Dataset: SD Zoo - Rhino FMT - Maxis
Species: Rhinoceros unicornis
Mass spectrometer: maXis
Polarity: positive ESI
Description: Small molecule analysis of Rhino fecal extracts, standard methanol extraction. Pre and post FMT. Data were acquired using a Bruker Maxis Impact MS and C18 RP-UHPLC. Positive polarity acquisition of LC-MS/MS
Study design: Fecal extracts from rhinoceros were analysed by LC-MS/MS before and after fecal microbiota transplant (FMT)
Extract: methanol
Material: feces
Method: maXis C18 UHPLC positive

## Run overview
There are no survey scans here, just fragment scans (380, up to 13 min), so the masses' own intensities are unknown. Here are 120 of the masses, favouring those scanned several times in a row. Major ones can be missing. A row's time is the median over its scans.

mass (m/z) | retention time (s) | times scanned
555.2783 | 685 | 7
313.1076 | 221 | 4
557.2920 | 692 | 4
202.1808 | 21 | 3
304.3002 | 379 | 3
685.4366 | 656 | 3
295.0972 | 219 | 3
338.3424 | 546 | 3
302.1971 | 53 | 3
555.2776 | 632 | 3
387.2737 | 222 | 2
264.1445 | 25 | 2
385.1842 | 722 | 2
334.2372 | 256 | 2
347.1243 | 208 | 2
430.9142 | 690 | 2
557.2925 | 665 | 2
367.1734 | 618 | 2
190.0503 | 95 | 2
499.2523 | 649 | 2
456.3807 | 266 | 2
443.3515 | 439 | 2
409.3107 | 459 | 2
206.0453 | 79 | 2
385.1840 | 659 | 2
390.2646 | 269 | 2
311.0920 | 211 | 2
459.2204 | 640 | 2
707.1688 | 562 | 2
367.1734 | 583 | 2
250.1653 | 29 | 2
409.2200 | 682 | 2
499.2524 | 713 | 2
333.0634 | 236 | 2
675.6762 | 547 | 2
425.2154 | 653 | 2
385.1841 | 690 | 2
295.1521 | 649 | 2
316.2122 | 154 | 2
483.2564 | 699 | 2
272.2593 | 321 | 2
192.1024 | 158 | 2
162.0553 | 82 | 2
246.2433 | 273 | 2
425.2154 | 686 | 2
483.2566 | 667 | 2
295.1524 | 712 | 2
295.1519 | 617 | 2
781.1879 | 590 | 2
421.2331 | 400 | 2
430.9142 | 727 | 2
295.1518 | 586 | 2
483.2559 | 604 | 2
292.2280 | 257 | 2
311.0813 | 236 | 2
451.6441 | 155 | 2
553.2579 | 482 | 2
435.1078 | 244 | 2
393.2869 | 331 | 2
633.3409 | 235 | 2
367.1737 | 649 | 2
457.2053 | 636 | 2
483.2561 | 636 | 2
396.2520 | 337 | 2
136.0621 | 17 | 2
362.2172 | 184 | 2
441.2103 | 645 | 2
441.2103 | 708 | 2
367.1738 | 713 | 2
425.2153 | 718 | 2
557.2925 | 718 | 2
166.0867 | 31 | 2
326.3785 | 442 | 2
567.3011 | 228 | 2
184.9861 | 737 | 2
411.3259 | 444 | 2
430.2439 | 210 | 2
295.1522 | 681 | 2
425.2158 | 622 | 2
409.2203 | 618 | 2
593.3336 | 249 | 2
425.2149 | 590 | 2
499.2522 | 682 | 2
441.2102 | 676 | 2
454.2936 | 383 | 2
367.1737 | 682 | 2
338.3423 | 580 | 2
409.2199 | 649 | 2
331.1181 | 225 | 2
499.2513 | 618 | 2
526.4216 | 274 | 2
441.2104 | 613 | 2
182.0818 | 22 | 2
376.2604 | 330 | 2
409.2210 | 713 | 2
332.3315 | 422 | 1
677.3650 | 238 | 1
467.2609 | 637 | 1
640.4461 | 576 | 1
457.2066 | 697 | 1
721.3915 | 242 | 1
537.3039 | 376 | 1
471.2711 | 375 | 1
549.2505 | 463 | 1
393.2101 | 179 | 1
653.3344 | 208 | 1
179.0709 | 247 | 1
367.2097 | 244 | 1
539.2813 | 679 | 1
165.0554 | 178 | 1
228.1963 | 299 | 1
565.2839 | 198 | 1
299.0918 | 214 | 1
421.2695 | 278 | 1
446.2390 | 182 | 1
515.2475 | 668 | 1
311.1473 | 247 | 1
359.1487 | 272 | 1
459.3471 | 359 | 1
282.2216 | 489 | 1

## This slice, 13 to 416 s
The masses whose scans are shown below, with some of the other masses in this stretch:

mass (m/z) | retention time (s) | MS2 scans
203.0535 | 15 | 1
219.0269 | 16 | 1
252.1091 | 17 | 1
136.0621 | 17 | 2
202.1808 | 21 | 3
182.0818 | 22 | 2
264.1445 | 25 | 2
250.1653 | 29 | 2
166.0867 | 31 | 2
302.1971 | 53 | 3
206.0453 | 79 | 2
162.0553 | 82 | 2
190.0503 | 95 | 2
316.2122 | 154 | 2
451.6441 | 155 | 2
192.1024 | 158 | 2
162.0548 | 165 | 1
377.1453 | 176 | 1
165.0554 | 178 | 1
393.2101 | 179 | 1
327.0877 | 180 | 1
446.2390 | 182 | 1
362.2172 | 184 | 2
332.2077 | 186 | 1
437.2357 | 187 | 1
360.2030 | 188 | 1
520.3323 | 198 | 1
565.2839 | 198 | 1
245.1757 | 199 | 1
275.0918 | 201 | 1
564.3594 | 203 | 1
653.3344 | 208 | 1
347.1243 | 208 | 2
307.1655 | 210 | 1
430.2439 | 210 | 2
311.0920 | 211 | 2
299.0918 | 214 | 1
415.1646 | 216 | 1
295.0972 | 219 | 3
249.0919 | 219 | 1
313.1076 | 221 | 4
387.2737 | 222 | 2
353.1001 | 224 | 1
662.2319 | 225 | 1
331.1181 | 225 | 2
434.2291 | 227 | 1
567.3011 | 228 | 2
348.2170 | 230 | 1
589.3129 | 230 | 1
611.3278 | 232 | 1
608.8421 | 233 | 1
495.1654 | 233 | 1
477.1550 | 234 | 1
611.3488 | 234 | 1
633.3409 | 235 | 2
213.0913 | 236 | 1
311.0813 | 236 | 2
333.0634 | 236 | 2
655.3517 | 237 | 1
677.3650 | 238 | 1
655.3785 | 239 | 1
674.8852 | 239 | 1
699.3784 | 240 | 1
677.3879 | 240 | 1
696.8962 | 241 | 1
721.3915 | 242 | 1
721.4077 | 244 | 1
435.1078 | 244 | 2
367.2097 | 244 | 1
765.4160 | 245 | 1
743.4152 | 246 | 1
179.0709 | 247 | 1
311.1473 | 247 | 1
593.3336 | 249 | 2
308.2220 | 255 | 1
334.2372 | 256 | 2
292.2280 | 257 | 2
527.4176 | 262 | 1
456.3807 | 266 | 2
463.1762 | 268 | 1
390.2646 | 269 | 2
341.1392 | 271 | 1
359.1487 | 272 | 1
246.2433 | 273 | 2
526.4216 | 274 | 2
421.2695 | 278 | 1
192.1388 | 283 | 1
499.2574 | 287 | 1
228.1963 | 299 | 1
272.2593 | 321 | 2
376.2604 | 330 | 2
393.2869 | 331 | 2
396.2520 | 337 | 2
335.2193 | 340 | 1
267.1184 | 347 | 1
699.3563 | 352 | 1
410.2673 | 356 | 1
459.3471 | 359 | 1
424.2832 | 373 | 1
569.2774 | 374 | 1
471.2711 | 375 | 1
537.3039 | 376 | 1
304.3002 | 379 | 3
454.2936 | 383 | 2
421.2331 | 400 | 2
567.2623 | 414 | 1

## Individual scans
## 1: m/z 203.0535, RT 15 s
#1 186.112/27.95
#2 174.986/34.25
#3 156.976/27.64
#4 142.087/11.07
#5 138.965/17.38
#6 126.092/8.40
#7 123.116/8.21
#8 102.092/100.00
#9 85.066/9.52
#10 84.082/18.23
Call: Likely inorganic or metal-containing ion. This scan alone may not settle the call. Estimated probability 0.78.

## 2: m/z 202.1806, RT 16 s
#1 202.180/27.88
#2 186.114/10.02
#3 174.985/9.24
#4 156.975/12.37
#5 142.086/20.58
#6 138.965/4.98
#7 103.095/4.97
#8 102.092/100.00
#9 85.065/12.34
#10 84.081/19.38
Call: [M+H]+ of C11H23NO2; best candidate, uncertain: 4-Hydroxy-1-(2-hydroxyethyl)-2,2,6,6-tetramethylpiperidine, CC1(C)CC(O)CC(C)(C)N1CCO. Estimated probability 0.51.
Annotated peaks:
202.180 = C11H24NO2+ (precursor)
102.092 = C5H12NO+
85.065 = C5H9O+
84.081 = C5H10N+
Structure candidates for C11H23NO2 [M+H]+, most likely first:
4-Hydroxy-1-(2-hydroxyethyl)-2,2,6,6-tetramethylpiperidine, CC1(C)CC(O)CC(C)(C)N1CCO 0.51
1-(2-hydroxyethyl)-2,2,5,5-tetramethylpiperidin-4-ol, CC1(C)CN(CCO)C(C)(C)CC1O 0.03
something else 0.46

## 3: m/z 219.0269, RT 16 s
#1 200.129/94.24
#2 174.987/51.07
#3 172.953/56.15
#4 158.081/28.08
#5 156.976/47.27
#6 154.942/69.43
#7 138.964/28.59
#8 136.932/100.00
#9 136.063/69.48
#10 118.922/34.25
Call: Likely inorganic or metal-containing ion. This scan alone may not settle the call. Estimated probability 0.78.

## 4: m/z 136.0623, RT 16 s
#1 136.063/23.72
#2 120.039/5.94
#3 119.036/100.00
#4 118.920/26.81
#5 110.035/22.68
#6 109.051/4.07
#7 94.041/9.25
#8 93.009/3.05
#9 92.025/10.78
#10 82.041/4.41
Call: Precursor loses NH3 to 119.036. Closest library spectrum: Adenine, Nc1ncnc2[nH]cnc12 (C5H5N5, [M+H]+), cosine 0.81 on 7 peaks; too weak to name it.

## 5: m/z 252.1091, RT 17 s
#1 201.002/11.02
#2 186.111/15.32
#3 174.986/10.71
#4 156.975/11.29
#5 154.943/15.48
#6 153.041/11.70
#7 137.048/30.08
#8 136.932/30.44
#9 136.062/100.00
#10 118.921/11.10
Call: Ion C10H14N5O3+, likely [M+H]+ of C10H13N5O3; structure open. Estimated probability 0.90.
Annotated peaks:
153.041 = C5H5N4O2+ (C5H9NO lost)
136.062 = C5H6N5+
Structure candidates for C10H13N5O3 [M+H]+, most likely first:
cordycepin, Nc1ncnc2c1ncn2C1OC(CO)CC1O 0.10
5'-deoxyadenosine, CC1OC(n2cnc3c(N)ncnc32)C(O)C1O 0.03
something else 0.87

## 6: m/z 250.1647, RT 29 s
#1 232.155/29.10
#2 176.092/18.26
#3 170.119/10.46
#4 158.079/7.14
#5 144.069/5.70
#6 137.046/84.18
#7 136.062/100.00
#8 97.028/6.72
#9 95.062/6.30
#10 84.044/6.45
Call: Best ion formula, uncertain: C11H24NO5+. This scan alone may not settle the call. Estimated probability 0.73.
Annotated peaks:
232.155 = C11H22NO4+ (H2O lost)
176.092 = C7H14NO4+ (C4H10O lost)
170.119 = C9H16NO2+
137.046 = C4H9O5+
136.062 = C4H10NO4+
97.028 = C5H5O2+
84.044 = C4H6NO+
Structure candidates for C11H23NO5 [M+H]+, most likely first:
1-butyl-2,6-bis(hydroxymethyl)piperidine-3,4,5-triol, CCCCN1C(CO)C(O)C(O)C(O)C1CO 0.20
something else 0.80

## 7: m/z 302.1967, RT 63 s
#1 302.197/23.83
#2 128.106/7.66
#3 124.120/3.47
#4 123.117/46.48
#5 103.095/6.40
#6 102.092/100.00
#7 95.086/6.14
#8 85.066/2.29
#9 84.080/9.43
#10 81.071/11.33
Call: [M+H]+ of C15H27NO5; best candidate, uncertain: CC1(C)CC(OC(=O)CCC(=O)O)CC(C)(C)N1CCO. Estimated probability 0.65.
Annotated peaks:
302.197 = C15H28NO5+ (precursor)
128.106 = C7H14NO+
123.117 = C9H15+
102.092 = C5H12NO+
95.086 = C7H11+
84.080 = C5H10N+
81.071 = C6H9+
Structure candidates for C15H27NO5 [M+H]+, most likely first:
CC1(C)CC(OC(=O)CCC(=O)O)CC(C)(C)N1CCO 0.65
CC1(C)CC(O)CC(C)(C)N1CCOC(=O)CCC(=O)O 0.05
CCON1C(C)(C)CC(OC(=O)CCC(=O)O)CC1(C)C 0.04
CC(O)N1C(C)(C)CC(OC(=O)CCC(=O)O)CC1(C)C 0.03
something else 0.23

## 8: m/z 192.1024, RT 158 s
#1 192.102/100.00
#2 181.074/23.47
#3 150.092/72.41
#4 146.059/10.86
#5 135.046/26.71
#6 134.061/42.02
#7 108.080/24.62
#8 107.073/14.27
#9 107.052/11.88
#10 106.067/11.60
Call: Composition C11H14NO2+; not identified further. This scan alone may not settle the call. Estimated probability 0.98.
Annotated peaks:
192.102 = C11H14NO2+ (precursor)
150.092 = C9H12NO+ (C2H2O lost)
134.061 = C8H8NO+ (C3H6O lost)
108.080 = C7H10N+ (C4H4O2 lost)

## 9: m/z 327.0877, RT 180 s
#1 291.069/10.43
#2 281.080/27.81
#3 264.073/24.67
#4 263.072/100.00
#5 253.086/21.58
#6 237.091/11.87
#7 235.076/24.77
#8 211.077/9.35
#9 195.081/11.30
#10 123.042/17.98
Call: Ion C18H15O6+, likely [M+H]+ of C18H14O6; structure open. Estimated probability 0.84.
Annotated peaks:
291.069 = C18H11O4+ (2 H2O lost)
281.080 = C17H13O4+ (CH2O2 lost)
263.072 = C17H11O3+ (CH2O2 + H2O lost)
253.086 = C16H13O3+ (C2H2O3 lost)
237.091 = C16H13O2+ (C2H2O4 lost)
235.076 = C16H11O2+ (C2H4O4 lost)
211.077 = C14H11O2+
195.081 = C14H11O+

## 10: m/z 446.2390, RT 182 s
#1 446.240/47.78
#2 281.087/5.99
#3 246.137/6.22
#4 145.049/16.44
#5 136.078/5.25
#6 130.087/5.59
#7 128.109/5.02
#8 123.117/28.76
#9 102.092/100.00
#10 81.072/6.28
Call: Best ion formula, uncertain: C21H36NO9+. Estimated probability 0.52.
Annotated peaks:
446.240 = C21H36NO9+ (precursor)
281.087 = C10H17O9+
145.049 = C6H9O4+
136.078 = C8H10NO+
130.087 = C6H12NO2+
123.117 = C9H15+
102.092 = C5H12NO+
81.072 = C6H9+
Structure candidates for C21H35NO9 [M+H]+, most likely first:
CC1(C)CC(OC(=O)CCC(=O)OCCOC(=O)CCC(=O)O)CC(C)(C)N1CCO (in silico) 0.21
something else 0.79

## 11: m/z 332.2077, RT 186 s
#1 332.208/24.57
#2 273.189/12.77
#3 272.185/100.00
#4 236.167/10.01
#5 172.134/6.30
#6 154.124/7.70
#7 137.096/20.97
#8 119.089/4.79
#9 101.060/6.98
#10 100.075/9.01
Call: Ion C16H30NO6+, likely [M+H]+ of C16H29NO6; structure open. Estimated probability 0.76.
Annotated peaks:
272.185 = C14H26NO4+ (C2H4O2 lost)
236.167 = C14H22NO2+
172.134 = C9H18NO2+
154.124 = C9H16NO+
137.096 = C9H13O+
101.060 = C5H9O2+
100.075 = C5H10NO+

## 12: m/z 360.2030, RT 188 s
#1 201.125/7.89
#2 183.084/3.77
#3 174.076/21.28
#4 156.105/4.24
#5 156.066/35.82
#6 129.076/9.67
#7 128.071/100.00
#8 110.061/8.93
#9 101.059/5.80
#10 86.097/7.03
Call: Ion C17H30NO7+, likely [M+H]+ of C17H29NO7; structure open. Estimated probability 0.86.
Annotated peaks:
174.076 = C7H12NO4+
156.066 = C7H10NO3+
128.071 = C6H10NO2+
110.061 = C6H8NO+
101.059 = C5H9O2+
86.097 = C5H12N+

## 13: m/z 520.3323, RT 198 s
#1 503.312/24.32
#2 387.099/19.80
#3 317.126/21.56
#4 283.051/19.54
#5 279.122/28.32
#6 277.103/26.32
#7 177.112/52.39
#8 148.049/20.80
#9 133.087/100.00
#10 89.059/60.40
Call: Likely undecaethylene glycol, OCCOCCOCCOCCOCCOCCOCCOCCOCCOCCOCCO (C22H46O12, [M+NH4]+). Estimated probability 0.78. Class: Organooxygen compounds.
Annotated peaks:
503.312 = C22H47O12+ (NH3 lost)
279.122 = C15H19O5+
177.112 = C8H17O4+
133.087 = C6H13O3+
89.059 = C4H9O2+
Structure candidates for C22H46O12 [M+NH4]+, most likely first:
undecaethylene glycol, OCCOCCOCCOCCOCCOCCOCCOCCOCCOCCOCCO 0.78
something else 0.22

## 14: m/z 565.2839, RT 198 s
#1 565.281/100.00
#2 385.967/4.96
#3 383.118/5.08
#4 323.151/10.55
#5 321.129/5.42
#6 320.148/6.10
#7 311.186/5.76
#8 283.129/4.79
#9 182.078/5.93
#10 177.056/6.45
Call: Composition C24H46NaO13+; not identified further. Another ion of the same compound would help confirm this.

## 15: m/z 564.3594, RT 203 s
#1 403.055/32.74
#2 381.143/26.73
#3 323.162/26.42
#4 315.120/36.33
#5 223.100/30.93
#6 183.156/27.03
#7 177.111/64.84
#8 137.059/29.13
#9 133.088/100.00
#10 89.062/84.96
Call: Best ion formula, uncertain: C24H54NO13+. Much of the strong signal is not assigned to this ion.

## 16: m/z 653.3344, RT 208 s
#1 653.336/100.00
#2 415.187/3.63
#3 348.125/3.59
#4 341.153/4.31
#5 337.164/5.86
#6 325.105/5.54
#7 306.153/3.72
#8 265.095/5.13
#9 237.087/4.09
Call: Ion C28H54NaO15+, likely [M+Na]+ of C28H54O15; structure open. Another ion of the same compound would help confirm this. Estimated probability 0.75.
Annotated peaks:
653.336 = C28H54NaO15+ (precursor)
265.095 = C10H17O8+

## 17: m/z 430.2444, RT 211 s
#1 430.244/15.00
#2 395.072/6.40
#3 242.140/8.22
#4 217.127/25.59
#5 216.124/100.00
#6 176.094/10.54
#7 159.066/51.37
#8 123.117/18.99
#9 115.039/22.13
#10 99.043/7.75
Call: Likely COC(=O)CCC(=O)OCCN1C(C)(C)CC(OC(=O)CCC(=O)OC)CC1(C)C (C21H35NO8, [M+H]+). Estimated probability 0.76.
Annotated peaks:
430.244 = C21H36NO8+ (precursor)
242.140 = C12H20NO4+
216.124 = C10H18NO4+
159.066 = C7H11O4+
123.117 = C9H15+
115.039 = C5H7O3+
99.043 = C5H7O2+
Structure candidates for C21H35NO8 [M+H]+, most likely first:
COC(=O)CCC(=O)OCCN1C(C)(C)CC(OC(=O)CCC(=O)OC)CC1(C)C 0.76
something else 0.24

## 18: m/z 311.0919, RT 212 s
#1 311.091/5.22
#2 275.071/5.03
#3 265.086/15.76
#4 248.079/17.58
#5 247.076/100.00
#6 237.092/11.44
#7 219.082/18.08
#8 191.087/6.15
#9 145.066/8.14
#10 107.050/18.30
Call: Ion C18H15O5+, likely [M+H]+ of C18H14O5; structure open. Estimated probability 0.88.
Annotated peaks:
311.091 = C18H15O5+ (precursor)
275.071 = C18H11O3+ (2 H2O lost)
265.086 = C17H13O3+ (CH2O2 lost)
247.076 = C17H11O2+ (CH2O2 + H2O lost)
237.092 = C16H13O2+ (C2H2O3 lost)
219.082 = C16H11O+ (C2H4O4 lost)
191.087 = C15H11+
145.066 = C10H9O+
107.050 = C7H7O+

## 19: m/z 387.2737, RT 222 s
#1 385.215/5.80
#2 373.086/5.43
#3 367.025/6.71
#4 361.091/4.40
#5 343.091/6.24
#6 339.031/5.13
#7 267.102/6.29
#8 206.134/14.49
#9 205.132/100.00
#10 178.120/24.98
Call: Composition C20H36N4NaO2+; not identified further. This scan alone may not settle the call. Estimated probability 0.96.
Annotated peaks:
205.132 = C10H18N2NaO+
178.120 = C9H17NNaO+

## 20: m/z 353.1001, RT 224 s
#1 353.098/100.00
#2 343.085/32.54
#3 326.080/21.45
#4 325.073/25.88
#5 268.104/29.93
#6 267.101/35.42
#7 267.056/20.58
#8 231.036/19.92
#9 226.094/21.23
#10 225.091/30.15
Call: Best ion formula, uncertain: C18H18NaO6+. This scan alone may not settle the call.

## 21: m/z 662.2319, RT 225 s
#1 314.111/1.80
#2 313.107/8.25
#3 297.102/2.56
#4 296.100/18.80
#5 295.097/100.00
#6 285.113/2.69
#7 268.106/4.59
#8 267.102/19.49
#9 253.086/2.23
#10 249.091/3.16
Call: Candidate ion formulas, none certain: C28H40NO17+, score 0.41.

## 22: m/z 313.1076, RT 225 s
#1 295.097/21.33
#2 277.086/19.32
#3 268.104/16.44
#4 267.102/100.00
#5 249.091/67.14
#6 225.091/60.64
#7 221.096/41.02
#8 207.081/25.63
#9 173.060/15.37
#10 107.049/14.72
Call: Ion C18H17O5+, likely [M+H]+ of C18H16O5; structure open. Estimated probability 0.90.
Annotated peaks:
295.097 = C18H15O4+ (H2O lost)
277.086 = C18H13O3+ (2 H2O lost)
267.102 = C17H15O3+ (CH2O2 lost)
249.091 = C17H13O2+ (CH2O2 + H2O lost)
225.091 = C15H13O2+ (C3H4O3 lost)
221.096 = C16H13O+ (C2H4O4 lost)
207.081 = C15H11O+
173.060 = C11H9O2+
107.049 = C7H7O+

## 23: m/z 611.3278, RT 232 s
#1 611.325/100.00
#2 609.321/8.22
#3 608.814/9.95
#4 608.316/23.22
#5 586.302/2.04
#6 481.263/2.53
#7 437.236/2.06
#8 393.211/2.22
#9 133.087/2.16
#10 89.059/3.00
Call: Low-mass fragments fit 89.059 C4H9O2+.

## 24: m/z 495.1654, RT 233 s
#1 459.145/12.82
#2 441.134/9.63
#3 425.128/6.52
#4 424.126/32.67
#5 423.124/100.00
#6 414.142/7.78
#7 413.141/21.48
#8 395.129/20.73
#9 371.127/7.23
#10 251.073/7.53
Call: Best ion formula, uncertain: C27H27O9+. Estimated probability 0.52.
Annotated peaks:
459.145 = C27H23O7+ (2 H2O lost)
441.134 = C27H21O6+ (3 H2O lost)
423.124 = C27H19O5+
413.141 = C26H21O5+
395.129 = C26H19O4+
371.127 = C24H19O4+
251.073 = C16H11O3+

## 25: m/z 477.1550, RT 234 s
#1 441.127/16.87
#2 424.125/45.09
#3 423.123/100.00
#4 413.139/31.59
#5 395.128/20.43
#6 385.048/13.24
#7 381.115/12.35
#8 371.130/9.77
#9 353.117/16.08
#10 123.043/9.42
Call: Ion C27H25O8+, likely [M+H]+ of C27H24O8; structure open. Estimated probability 0.86.
Annotated peaks:
423.123 = C27H19O5+ (3 H2O lost)
413.139 = C26H21O5+ (CH2O2 + H2O lost)
395.128 = C26H19O4+
381.115 = C25H17O4+
371.130 = C24H19O4+
353.117 = C24H17O3+

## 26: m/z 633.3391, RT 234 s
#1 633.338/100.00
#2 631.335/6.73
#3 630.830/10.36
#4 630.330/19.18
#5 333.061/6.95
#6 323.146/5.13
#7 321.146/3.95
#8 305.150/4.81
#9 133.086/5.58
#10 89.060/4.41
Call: Low-mass fragments fit 89.060 C4H9O2+.

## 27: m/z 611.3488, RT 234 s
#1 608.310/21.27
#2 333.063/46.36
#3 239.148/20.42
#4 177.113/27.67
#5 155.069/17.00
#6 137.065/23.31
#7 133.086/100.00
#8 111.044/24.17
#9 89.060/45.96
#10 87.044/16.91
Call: Best ion formula, uncertain: C33H47N4O7+. This scan alone may not settle the call. Estimated probability 0.67.
Annotated peaks:
333.063 = C17H9N4O4+
111.044 = C6H7O2+
87.044 = C4H7O2+

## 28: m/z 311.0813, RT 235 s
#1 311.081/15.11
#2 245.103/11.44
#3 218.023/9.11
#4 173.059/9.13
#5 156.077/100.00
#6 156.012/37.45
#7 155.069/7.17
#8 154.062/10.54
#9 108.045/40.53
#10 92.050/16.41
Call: Likely Sulfadimethoxine, COc1cc(NS(=O)(=O)c2ccc(N)cc2)nc(OC)n1 (C12H14N4O4S, [M+H]+). Estimated probability 0.79. Class: Benzene and substituted derivatives.
Annotated peaks:
311.081 = C12H15N4O4S+ (precursor)
245.103 = C12H13N4O2+ (H2O2S lost)
218.023 = C6H8N3O4S+ (C6H7N lost)
156.077 = C6H10N3O2+
156.012 = C6H6NO2S+
154.062 = C6H8N3O2+
108.045 = C6H6NO+
92.050 = C6H6N+
Structure candidates for C12H14N4O4S [M+H]+, most likely first:
Sulfadimethoxine, COc1cc(NS(=O)(=O)c2ccc(N)cc2)nc(OC)n1 0.79
sulphamoprine, COc1cc(OC)nc(NS(=O)(=O)c2ccc(N)cc2)n1 0.09
Sulfadoxine, COc1ncnc(NS(=O)(=O)c2ccc(N)cc2)c1OC 0.05
something else 0.07

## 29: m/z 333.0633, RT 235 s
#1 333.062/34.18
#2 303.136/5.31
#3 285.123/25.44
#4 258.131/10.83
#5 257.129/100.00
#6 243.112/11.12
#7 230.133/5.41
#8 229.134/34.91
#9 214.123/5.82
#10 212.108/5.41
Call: Comes out with scan 28, and together they fit one molecule, C12H14N4O4S, as [M+H]+ there and [M+Na]+ here. So this ion is probably C12H14N4NaO4S+.

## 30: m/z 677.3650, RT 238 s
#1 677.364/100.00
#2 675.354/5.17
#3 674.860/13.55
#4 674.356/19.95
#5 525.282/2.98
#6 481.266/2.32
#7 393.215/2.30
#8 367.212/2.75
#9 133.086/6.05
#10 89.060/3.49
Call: Low-mass fragments fit 89.060 C4H9O2+.

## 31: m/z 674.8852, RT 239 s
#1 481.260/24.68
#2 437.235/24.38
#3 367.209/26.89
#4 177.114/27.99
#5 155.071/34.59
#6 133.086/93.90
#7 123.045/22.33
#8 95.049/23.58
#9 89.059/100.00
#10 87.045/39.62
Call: Low-mass fragments fit 89.059 C4H9O2+, 87.045 C4H7O2+.

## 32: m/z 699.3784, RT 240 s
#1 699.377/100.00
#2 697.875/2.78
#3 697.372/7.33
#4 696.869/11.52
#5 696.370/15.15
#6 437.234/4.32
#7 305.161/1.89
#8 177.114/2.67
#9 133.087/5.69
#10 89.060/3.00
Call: Low-mass fragments fit 89.060 C4H9O2+.

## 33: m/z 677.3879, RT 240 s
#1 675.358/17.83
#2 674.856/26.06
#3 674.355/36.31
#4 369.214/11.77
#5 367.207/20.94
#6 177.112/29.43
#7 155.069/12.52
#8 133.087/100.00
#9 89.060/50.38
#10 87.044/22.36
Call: Low-mass fragments fit 89.060 C4H9O2+, 87.044 C4H7O2+.

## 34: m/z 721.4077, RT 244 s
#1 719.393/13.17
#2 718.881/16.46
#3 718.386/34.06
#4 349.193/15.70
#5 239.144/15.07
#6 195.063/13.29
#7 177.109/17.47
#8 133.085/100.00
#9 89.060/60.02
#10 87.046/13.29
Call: Low-mass fragments fit 89.060 C4H9O2+, 87.046 C4H7O2+.

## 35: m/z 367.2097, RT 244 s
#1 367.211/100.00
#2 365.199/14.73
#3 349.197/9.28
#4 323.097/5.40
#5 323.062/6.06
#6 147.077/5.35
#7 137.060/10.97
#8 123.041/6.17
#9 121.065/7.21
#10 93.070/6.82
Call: Best ion formula, uncertain: C18H32NaO6+. This scan alone may not settle the call. Estimated probability 0.69.
Annotated peaks:
367.211 = C18H32NaO6+ (precursor)
349.197 = C18H30NaO5+ (H2O lost)
137.060 = C8H9O2+
121.065 = C8H9O+
93.070 = C7H9+

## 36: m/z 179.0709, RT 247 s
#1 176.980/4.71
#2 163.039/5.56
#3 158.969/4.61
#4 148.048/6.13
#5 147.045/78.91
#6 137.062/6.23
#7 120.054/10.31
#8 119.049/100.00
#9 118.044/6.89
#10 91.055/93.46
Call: [M+H]+ of C10H10O3; best candidate, uncertain: Methyl 4-hydroxycinnamate, COC(=O)C=Cc1ccc(O)cc1. Estimated probability 0.67.
Annotated peaks:
163.039 = C9H7O3+ (CH4 lost)
147.045 = C9H7O2+ (CH4O lost)
119.049 = C8H7O+ (C2H4O2 lost)
91.055 = C7H7+ (C3H4O3 lost)
Structure candidates for C10H10O3 [M+H]+, most likely first:
Methyl 4-hydroxycinnamate, COC(=O)C=Cc1ccc(O)cc1 0.67
something else 0.33

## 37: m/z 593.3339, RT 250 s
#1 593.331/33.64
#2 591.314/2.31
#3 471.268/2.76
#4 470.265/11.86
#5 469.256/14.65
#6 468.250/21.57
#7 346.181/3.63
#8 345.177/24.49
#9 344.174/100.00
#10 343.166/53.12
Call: Ion C33H45N4O6+, likely [M+H]+ of C33H44N4O6; structure open. Estimated probability 0.73. Class: Tetrapyrroles and derivatives.
Annotated peaks:
593.331 = C33H45N4O6+ (precursor)
470.265 = C26H36N3O5+
469.256 = C28H37O6+
468.250 = C26H34N3O5+
343.166 = C19H23N2O4+
Structure candidates for C33H44N4O6 [M+H]+, most likely first:
CCC1=C(C)C(Cc2[nH]c(C=C3N=C(CC4NC(=O)C(C)C4CC)C(C)=C3CCC(=O)O)c(CCC(=O)O)c2C)NC1=O (in silico) 0.16
something else 0.84

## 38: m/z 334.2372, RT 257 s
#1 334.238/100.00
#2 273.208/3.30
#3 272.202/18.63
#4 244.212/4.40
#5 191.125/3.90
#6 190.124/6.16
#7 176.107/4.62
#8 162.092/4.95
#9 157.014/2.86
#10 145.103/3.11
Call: Best ion formula, uncertain: C20H32NO3+. Estimated probability 0.70.
Annotated peaks:
334.238 = C20H32NO3+ (precursor)
272.202 = C18H26NO+ (C2H6O2 lost)
190.124 = C12H16NO+
176.107 = C11H14NO+
162.092 = C10H12NO+
145.103 = C11H13+

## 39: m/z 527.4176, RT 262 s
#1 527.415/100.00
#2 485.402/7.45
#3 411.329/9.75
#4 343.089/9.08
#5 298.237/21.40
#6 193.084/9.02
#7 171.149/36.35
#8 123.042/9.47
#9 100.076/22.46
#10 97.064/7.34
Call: Ion C28H55N4O5+, likely [M+H]+ of C28H54N4O5; structure open. This scan alone may not settle the call. Estimated probability 0.90.
Annotated peaks:
527.415 = C28H55N4O5+ (precursor)
298.237 = C17H32NO3+
193.084 = C6H13N2O5+
171.149 = C9H19N2O+
100.076 = C5H10NO+

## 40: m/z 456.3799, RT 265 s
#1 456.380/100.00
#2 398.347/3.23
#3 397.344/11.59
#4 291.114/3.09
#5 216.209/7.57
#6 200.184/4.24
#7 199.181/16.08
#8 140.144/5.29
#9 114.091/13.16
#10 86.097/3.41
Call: Candidate ion formulas, none certain: C25H50N3O4+, score 0.79. The first would be C25H49N3O4 as [M+H]+. Assuming C25H50N3O4+: fragments: 397.344 C23H45N2O3+, 216.209 C11H26N3O+, 199.181 C11H23N2O+, 140.144 C9H18N+, 114.091 C6H12NO+, 86.097 C5H12N+.

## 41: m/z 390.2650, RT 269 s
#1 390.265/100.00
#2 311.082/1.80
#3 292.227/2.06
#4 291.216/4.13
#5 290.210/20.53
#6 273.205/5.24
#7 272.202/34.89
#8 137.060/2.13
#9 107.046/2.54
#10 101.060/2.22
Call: Ion C23H36NO4+, likely [M+H]+ of C23H35NO4; structure open. Estimated probability 0.79.
Annotated peaks:
390.265 = C23H36NO4+ (precursor)
292.227 = C18H30NO2+ (C5H6O2 lost)
272.202 = C18H26NO+
137.060 = C8H9O2+
101.060 = C5H9O2+

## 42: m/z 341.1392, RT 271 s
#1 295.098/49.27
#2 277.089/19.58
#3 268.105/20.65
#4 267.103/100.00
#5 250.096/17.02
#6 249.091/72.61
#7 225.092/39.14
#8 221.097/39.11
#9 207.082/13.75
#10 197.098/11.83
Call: Ion C20H21O5+, likely [M+H]+ of C20H20O5; structure open. Estimated probability 0.85.
Annotated peaks:
295.098 = C18H15O4+ (C2H6O lost)
277.089 = C18H13O3+
267.103 = C17H15O3+ (C3H6O2 lost)
249.091 = C17H13O2+ (C3H8O3 lost)
225.092 = C15H13O2+
221.097 = C16H13O+
207.082 = C15H11O+
197.098 = C14H13O+

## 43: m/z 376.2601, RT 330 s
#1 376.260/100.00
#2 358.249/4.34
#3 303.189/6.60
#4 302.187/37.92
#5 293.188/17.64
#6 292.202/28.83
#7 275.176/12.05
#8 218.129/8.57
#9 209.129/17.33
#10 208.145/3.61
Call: Likely CC(C)(C)C(=O)Nc1cc(NC(=O)C(C)(C)C)cc(NC(=O)C(C)(C)C)c1 (C21H33N3O3, [M+H]+). Estimated probability 0.71. Class: Benzene and substituted derivatives.
Annotated peaks:
376.260 = C21H34N3O3+ (precursor)
358.249 = C21H32N3O2+ (H2O lost)
302.187 = C17H24N3O2+ (C4H10O lost)
292.202 = C16H26N3O2+ (C5H8O lost)
275.176 = C16H23N2O2+
218.129 = C12H16N3O+
209.129 = C11H17N2O2+
208.145 = C11H18N3O+
Structure candidates for C21H33N3O3 [M+H]+, most likely first:
CC(C)(C)C(=O)Nc1cc(NC(=O)C(C)(C)C)cc(NC(=O)C(C)(C)C)c1 0.71
something else 0.29

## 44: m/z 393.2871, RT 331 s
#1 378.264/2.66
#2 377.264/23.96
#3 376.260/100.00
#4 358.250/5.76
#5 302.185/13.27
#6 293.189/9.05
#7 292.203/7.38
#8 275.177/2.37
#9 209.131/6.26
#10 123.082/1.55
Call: Elutes with scan 43, and together they fit one molecule, C21H33N3O3, as [M+H]+ there and [M+NH4]+ here. [M+NH4]+ of C21H33N3O3; best candidate, uncertain: CC(C)(C)C(=O)Nc1cc(NC(=O)C(C)(C)C)cc(NC(=O)C(C)(C)C)c1. Estimated probability 0.67. Class: Benzene and substituted derivatives.
Annotated peaks:
376.260 = C21H34N3O3+ (NH3 lost)
358.250 = C21H32N3O2+ (H2O + NH3 lost)
293.189 = C16H25N2O3+
292.203 = C16H26N3O2+
209.131 = C11H17N2O2+
Structure candidates for C21H33N3O3 [M+NH4]+, most likely first:
CC(C)(C)C(=O)Nc1cc(NC(=O)C(C)(C)C)cc(NC(=O)C(C)(C)C)c1 0.67
N-[3,5-bis(2-methylbutanoylamino)phenyl]-2-methylbutanamide, CCC(C)C(=O)Nc1cc(NC(=O)C(C)CC)cc(NC(=O)C(C)CC)c1 0.05
something else 0.28

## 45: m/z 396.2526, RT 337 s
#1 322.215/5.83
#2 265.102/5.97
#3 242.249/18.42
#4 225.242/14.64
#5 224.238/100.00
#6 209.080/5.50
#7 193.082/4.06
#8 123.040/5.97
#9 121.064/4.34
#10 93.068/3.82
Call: Ion C18H39NO6P+, likely [M+H]+ of C18H38NO6P; structure open. Estimated probability 0.71.
Annotated peaks:
322.215 = C15H33NO4P+ (C3H6O2 lost)
242.249 = C15H32NO+
224.238 = C15H30N+

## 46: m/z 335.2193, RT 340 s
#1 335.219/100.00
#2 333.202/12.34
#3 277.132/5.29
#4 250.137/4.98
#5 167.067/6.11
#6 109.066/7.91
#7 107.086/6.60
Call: Best ion formula, uncertain: C18H32NaO4+.

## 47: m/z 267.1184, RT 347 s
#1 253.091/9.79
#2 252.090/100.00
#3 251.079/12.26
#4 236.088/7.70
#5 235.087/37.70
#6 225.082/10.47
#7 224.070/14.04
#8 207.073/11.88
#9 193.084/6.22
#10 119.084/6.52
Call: Likely metal adduct ion. This scan alone may not settle the call. Estimated probability 0.77.

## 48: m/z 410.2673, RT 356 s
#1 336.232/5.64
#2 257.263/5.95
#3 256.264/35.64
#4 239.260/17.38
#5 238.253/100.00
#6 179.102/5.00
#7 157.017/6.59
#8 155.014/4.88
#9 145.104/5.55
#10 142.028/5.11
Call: Probably LPE O-14:1, C19H40NO6P, as [M+H]+. Estimated probability 0.89.
Annotated peaks:
336.232 = C16H35NO4P+ (C3H6O2 lost)
256.264 = C16H34NO+
238.253 = C16H32N+
142.028 = C2H9NO4P+

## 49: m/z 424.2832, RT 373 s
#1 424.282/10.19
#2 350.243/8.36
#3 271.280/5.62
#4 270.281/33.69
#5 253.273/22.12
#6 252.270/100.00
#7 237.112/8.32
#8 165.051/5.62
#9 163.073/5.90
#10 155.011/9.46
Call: Ion C20H43NO6P+, likely [M+H]+ of C20H42NO6P; structure open. Estimated probability 0.85. Class: Glycerophospholipids.
Annotated peaks:
424.282 = C20H43NO6P+ (precursor)
350.243 = C17H37NO4P+ (C3H6O2 lost)
270.281 = C17H36NO+
252.270 = C17H34N+
155.011 = C3H8O5P+

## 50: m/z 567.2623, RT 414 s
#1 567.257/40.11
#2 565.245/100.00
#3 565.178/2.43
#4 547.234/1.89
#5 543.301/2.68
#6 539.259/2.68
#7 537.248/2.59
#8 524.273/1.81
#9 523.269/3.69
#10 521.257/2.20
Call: Candidate ion formulas, none certain: C33H35N4O5+, score 0.37.

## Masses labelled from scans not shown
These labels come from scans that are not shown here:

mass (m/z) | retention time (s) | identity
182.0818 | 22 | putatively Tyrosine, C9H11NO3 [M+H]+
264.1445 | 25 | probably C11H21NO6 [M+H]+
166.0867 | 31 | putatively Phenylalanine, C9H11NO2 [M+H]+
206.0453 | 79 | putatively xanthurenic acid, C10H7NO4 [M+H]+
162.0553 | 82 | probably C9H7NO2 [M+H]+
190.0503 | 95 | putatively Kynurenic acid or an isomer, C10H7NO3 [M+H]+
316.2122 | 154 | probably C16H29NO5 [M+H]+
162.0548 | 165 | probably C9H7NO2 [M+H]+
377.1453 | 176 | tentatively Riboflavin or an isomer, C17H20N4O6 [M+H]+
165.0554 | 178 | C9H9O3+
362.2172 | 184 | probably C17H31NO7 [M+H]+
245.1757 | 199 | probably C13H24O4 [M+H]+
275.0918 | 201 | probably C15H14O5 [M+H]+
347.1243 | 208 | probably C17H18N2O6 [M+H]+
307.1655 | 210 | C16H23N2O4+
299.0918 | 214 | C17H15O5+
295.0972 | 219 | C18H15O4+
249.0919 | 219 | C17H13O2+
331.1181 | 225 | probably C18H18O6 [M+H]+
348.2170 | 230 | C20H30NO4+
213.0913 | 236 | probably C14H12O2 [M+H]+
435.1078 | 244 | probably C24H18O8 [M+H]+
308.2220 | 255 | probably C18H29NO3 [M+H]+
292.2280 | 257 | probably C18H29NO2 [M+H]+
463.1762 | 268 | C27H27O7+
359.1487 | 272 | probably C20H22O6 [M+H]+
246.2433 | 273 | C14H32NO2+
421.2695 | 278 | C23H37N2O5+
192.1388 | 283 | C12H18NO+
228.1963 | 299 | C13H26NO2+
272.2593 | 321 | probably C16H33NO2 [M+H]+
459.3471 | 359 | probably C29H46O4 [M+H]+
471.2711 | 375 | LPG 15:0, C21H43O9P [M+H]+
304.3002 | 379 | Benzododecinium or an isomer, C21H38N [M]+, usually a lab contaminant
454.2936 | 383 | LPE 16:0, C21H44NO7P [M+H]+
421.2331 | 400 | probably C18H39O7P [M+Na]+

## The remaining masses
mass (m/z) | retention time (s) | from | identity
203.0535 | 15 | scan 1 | probably an inorganic or metal-containing ion
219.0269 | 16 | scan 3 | probably an inorganic or metal-containing ion
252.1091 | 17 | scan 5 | probably C10H13N5O3 [M+H]+
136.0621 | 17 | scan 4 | unknown
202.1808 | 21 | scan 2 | tentatively 4-Hydroxy-1-(2-hydroxyethyl)-2,2,6,6-tetramethylpiperidine, C11H23NO2 [M+H]+, usually a lab contaminant
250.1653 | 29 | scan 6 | tentatively C11H24NO5+
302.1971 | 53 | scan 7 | tentatively CC1(C)CC(OC(=O)CCC(=O)O)CC(C)(C)N1CCO, C15H27NO5 [M+H]+, usually a lab contaminant
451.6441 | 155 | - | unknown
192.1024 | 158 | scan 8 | probably C11H14NO2+
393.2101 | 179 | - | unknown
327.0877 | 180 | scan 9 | probably C18H14O6 [M+H]+
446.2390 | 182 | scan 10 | tentatively C21H36NO9+
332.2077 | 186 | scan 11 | probably C16H29NO6 [M+H]+
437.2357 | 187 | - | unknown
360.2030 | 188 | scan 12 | probably C17H29NO7 [M+H]+
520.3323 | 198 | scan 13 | likely undecaethylene glycol, C22H46O12 [M+NH4]+, usually a lab contaminant
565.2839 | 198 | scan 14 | probably C24H46NaO13+
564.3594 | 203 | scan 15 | tentatively C24H54NO13+ (the spectrum may be mixed)
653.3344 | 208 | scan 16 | probably C28H54O15 [M+Na]+
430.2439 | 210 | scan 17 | likely COC(=O)CCC(=O)OCCN1C(C)(C)CC(OC(=O)CCC(=O)OC)CC1(C)C, C21H35NO8 [M+H]+, usually a lab contaminant
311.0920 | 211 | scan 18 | probably C18H14O5 [M+H]+
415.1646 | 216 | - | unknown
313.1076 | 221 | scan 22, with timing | probably [M+H-H2O]+ of the molecule that gives 331.1181 (C18H18O6)
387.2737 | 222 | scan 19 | probably C20H36N4NaO2+
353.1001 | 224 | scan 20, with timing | probably [M+Na]+ of the molecule that gives 331.1181 (C18H18O6)
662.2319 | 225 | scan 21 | unknown
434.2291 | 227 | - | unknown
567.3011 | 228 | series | likely an ethoxylated polymer, one of a series 44.026 Da apart in neutral mass
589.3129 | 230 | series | likely an ethoxylated polymer, one of a series 44.026 Da apart in neutral mass
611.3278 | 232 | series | likely an ethoxylated polymer, one of a series 44.026 Da apart in neutral mass
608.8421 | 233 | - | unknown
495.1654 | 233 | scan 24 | tentatively C27H27O9+
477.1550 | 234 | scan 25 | probably C27H24O8 [M+H]+
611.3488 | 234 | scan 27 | tentatively C33H47N4O7+
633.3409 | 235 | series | likely an ethoxylated polymer, one of a series 44.026 Da apart in neutral mass
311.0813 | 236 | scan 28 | likely Sulfadimethoxine, C12H14N4O4S [M+H]+, often an added standard
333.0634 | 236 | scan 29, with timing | probably [M+Na]+ of the molecule that gives 311.0813 (likely Sulfadimethoxine), often an added standard
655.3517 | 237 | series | likely an ethoxylated polymer, one of a series 44.026 Da apart in neutral mass
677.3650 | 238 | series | likely an ethoxylated polymer, one of a series 44.026 Da apart in neutral mass
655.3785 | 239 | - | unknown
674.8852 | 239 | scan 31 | unknown
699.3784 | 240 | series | likely an ethoxylated polymer, one of a series 44.026 Da apart in neutral mass
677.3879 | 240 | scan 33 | unknown
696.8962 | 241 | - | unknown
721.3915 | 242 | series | likely an ethoxylated polymer, one of a series 44.026 Da apart in neutral mass
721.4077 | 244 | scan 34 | unknown
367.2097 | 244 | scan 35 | tentatively C18H32NaO6+
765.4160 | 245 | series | likely an ethoxylated polymer, one of a series 44.026 Da apart in neutral mass
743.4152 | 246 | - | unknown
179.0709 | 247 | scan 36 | tentatively Methyl 4-hydroxycinnamate, C10H10O3 [M+H]+
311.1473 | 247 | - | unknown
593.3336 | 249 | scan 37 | probably C33H44N4O6 [M+H]+
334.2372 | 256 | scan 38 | tentatively C20H32NO3+
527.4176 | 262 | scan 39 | probably C28H54N4O5 [M+H]+
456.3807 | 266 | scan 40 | unknown
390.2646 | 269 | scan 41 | probably C23H35NO4 [M+H]+
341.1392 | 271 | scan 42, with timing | probably [M+H-H2O]+ of the molecule that gives 359.1487 (C20H22O6)
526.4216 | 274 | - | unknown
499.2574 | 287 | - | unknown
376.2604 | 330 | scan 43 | likely CC(C)(C)C(=O)Nc1cc(NC(=O)C(C)(C)C)cc(NC(=O)C(C)(C)C)c1, C21H33N3O3 [M+H]+, usually a lab contaminant
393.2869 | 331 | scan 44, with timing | probably [M+NH4]+ of the molecule that gives 376.2604 (C21H33N3O3), usually a lab contaminant
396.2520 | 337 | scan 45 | probably C18H38NO6P [M+H]+
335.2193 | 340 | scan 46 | tentatively C18H32NaO4+
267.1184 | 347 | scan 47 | probably a metal adduct ion
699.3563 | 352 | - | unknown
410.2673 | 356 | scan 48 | likely LPE O-14:1, C19H40NO6P [M+H]+
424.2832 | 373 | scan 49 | probably C20H42NO6P [M+H]+
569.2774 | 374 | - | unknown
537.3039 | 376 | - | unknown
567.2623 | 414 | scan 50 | unknown

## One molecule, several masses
- At 225 s, 3 masses probably come from one molecule, C18H18O6: 331.1181 [M+H]+, 353.1001 [M+Na]+ and 313.1076 [M+H-H2O]+.
- At 236 s, 2 masses probably come from one molecule, likely Sulfadimethoxine (C12H14N4O4S), often an added standard: 311.0813 [M+H]+ and 333.0634 [M+Na]+.
- At 272 s, 2 masses probably come from one molecule, C20H22O6: 359.1487 [M+H]+ and 341.1392 [M+H-H2O]+.
- At 330 s, 2 masses probably come from one molecule, likely CC(C)(C)C(=O)Nc1cc(NC(=O)C(C)(C)C)cc(NC(=O)C(C)(C)C)c1 (C21H33N3O3), usually a lab contaminant: 376.2604 [M+H]+ and 393.2869 [M+NH4]+.